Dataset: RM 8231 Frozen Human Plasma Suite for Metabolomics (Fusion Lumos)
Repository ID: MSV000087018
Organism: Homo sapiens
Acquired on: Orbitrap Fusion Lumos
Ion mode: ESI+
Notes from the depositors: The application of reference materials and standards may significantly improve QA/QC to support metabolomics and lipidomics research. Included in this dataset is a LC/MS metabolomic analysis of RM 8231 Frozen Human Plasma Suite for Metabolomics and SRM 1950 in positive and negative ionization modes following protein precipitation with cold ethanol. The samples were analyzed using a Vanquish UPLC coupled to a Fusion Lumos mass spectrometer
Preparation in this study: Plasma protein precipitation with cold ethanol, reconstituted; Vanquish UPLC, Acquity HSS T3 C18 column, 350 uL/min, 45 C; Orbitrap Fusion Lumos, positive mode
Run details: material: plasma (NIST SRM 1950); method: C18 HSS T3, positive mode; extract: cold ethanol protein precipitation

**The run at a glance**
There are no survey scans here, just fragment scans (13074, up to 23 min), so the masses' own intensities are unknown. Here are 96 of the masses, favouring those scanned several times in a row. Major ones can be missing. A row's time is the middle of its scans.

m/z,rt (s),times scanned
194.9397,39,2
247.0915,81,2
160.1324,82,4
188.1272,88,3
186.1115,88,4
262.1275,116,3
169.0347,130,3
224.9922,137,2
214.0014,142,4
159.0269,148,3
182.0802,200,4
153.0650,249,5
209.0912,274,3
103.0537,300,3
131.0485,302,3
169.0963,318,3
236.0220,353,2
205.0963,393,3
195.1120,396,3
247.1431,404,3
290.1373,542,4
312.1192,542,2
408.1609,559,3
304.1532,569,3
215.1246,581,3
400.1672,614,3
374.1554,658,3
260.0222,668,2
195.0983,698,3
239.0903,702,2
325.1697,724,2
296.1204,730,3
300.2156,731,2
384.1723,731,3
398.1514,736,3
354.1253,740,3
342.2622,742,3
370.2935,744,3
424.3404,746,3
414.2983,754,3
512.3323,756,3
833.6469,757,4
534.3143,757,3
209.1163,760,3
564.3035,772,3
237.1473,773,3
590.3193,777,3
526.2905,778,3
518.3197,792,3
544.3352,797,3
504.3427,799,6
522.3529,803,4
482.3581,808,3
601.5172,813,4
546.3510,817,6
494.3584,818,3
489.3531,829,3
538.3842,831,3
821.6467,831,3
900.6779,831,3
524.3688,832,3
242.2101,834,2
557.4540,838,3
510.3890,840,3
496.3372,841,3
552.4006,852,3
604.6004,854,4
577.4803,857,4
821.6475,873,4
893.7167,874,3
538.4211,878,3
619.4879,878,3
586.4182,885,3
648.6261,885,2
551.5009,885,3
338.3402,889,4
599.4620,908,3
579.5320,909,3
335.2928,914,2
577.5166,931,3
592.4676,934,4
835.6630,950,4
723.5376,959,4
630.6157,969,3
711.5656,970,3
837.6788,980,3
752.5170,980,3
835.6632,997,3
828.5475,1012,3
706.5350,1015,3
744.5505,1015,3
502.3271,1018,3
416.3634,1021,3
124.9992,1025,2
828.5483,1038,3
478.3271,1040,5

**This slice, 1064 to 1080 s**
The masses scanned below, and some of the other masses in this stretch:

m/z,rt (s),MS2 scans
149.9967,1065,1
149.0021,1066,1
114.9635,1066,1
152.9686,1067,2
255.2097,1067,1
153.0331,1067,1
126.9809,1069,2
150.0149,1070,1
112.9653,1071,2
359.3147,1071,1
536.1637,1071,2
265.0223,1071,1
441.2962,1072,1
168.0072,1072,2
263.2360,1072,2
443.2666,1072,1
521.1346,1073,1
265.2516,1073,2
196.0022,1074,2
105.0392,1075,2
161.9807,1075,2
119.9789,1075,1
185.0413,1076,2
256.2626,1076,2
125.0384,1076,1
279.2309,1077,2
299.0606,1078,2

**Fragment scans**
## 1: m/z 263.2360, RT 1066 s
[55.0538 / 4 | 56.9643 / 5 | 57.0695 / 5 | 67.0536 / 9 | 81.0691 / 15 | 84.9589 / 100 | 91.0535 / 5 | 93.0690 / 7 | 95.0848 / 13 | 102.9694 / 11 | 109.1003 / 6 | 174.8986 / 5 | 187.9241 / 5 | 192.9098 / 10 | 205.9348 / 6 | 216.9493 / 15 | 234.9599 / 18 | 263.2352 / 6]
The ion is C18H31O+. This scan alone may not settle the call. Some main peaks are unassigned, so the spectrum may be mixed.

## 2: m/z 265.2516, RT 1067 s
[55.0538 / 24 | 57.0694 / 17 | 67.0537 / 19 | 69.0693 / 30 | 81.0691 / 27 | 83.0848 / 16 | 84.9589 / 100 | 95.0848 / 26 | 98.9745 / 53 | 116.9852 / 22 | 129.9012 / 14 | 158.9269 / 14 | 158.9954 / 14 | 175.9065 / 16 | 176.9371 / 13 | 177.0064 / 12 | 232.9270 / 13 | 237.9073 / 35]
The ion is C18H33O+. Some main peaks are unassigned, so the spectrum may be mixed.

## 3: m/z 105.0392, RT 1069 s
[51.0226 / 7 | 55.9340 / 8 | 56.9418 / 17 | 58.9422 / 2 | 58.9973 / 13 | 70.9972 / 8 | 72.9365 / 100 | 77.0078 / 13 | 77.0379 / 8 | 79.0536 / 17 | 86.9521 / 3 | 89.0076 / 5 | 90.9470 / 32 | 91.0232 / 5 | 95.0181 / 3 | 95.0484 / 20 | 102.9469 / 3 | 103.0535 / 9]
Precursor loses C2H4 to 77.0078, C2H6O to 58.9973.

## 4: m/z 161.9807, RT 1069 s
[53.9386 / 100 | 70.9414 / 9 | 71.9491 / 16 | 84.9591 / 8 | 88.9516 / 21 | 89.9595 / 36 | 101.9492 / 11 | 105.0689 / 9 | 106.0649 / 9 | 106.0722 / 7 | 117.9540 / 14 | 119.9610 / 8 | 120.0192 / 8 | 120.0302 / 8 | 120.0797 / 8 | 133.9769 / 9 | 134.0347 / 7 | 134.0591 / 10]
No annotation.

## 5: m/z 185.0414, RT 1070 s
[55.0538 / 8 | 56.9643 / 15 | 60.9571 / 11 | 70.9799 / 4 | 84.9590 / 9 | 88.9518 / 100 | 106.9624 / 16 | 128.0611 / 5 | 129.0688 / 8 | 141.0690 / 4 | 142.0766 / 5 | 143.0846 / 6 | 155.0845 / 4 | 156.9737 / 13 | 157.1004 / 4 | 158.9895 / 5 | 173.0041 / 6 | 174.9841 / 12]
Ion formula probably C6H10NaO5+. This spectrum alone may not be enough to confirm it. Some main peaks are unassigned, so the spectrum may be mixed.

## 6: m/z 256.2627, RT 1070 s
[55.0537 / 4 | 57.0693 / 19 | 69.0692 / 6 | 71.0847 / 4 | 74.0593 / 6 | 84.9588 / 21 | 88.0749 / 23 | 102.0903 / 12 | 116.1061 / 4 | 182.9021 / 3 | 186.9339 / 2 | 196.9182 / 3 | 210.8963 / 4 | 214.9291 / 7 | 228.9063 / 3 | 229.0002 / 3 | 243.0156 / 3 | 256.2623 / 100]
[M+H]+ of C16H33NO; probably Palmitamide, CCCCCCCCCCCCCCCC(N)=O or a near isomer. Class: Fatty Acyls.
Candidates for C16H33NO [M+H]+, with the chance of each: Palmitamide, CCCCCCCCCCCCCCCC(N)=O: 0.32 | something else: 0.68
Peak assignments: 256.2623: C16H34NO+ (precursor) | 116.1061: C6H14NO+ (loss of C10H20) | 102.0903: C5H12NO+ (loss of C11H22) | 88.0749: C4H10NO+ (loss of C12H24) | 74.0593: C3H8NO+ (loss of C13H26) | 71.0847: C5H11+ (loss of C11H23NO) | 69.0692: C5H9+ (loss of C11H25NO) | 57.0693: C4H9+ (loss of C12H25NO) | 55.0537: C4H7+

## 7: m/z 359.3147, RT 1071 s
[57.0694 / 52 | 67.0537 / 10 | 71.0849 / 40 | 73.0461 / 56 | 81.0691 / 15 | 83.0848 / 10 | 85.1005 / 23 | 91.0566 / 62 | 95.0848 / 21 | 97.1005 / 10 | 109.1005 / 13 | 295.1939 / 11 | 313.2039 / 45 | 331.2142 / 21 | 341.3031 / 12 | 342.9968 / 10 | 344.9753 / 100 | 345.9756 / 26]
The ion is C21H43O4+. Some main peaks are unassigned, so the spectrum may be mixed.

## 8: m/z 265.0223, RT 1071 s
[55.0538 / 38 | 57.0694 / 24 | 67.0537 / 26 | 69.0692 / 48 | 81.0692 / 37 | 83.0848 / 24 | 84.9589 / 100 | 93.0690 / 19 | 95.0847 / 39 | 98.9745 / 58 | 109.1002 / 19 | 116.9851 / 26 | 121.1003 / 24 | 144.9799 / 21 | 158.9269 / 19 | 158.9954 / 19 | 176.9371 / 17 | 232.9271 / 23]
Precursor loses C6H12O6 to 84.9589. Small ions: 57.0694 C4H9+, 55.0538 C4H7+.

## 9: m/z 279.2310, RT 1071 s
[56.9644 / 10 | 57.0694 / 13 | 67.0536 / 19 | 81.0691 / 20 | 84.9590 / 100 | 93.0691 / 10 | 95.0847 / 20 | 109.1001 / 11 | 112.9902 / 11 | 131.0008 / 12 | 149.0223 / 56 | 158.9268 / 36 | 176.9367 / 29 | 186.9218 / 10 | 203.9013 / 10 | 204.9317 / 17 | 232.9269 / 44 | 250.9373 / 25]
Ion formula probably C18H31O2+. Some main peaks are unassigned, so the spectrum may be mixed.

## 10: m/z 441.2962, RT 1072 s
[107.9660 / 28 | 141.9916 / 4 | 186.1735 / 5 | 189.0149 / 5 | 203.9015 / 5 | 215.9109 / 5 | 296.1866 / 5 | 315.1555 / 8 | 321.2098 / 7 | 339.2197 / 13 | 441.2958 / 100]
Ion formula probably C26H42NaO4+.

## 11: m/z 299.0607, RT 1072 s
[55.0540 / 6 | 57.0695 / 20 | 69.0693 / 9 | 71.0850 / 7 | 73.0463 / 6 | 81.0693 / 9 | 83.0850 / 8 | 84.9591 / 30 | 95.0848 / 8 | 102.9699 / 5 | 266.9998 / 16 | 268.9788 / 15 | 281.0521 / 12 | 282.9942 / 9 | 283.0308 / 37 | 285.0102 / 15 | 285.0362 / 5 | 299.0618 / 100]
Small ions: 95.0848 C7H11+, 83.0850 C6H11+, 81.0693 C6H9+, 71.0850 C5H11+, 69.0693 C5H9+, 57.0695 C4H9+, 55.0540 C4H7+.

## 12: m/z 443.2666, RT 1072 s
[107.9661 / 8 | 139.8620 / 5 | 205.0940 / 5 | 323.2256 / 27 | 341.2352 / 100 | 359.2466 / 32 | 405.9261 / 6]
Tentative formulas, best first: C21H39N4O4S+, score 0.11.

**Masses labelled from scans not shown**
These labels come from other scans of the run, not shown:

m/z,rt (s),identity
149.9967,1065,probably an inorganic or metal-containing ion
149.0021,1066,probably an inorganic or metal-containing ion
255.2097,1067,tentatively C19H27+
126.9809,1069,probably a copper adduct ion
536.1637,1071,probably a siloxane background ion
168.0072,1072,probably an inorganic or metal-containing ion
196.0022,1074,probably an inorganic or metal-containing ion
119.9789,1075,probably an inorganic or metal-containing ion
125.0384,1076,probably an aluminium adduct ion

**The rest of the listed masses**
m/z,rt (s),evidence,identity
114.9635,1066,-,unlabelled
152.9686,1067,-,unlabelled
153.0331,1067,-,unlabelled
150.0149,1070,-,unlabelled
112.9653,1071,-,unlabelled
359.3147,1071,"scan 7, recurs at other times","probably C21H43O4+ (the spectrum may be mixed) (perhaps background, or a peak's tail)"
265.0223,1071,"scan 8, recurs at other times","unlabelled (perhaps background, or a peak's tail)"
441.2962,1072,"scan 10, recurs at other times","tentatively C26H42NaO4+ (perhaps background, or a peak's tail)"
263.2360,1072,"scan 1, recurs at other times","probably C18H31O+ (the spectrum may be mixed) (perhaps background, or a peak's tail)"
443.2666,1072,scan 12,unlabelled
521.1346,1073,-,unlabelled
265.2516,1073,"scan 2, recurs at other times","probably C18H33O+ (the spectrum may be mixed) (perhaps background, or a peak's tail)"
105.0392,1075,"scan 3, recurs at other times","unlabelled (perhaps background, or a peak's tail)"
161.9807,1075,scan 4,unlabelled
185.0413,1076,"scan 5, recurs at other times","tentatively C6H10NaO5+ (the spectrum may be mixed) (perhaps background, or a peak's tail)"
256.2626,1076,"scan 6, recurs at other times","likely Palmitamide or an isomer, C16H33NO [M+H]+, usually a lab contaminant (perhaps background, or a peak's tail)"
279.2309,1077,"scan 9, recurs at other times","tentatively C18H31O2+ (the spectrum may be mixed) (perhaps background, or a peak's tail)"
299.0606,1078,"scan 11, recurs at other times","unlabelled (perhaps background, or a peak's tail)"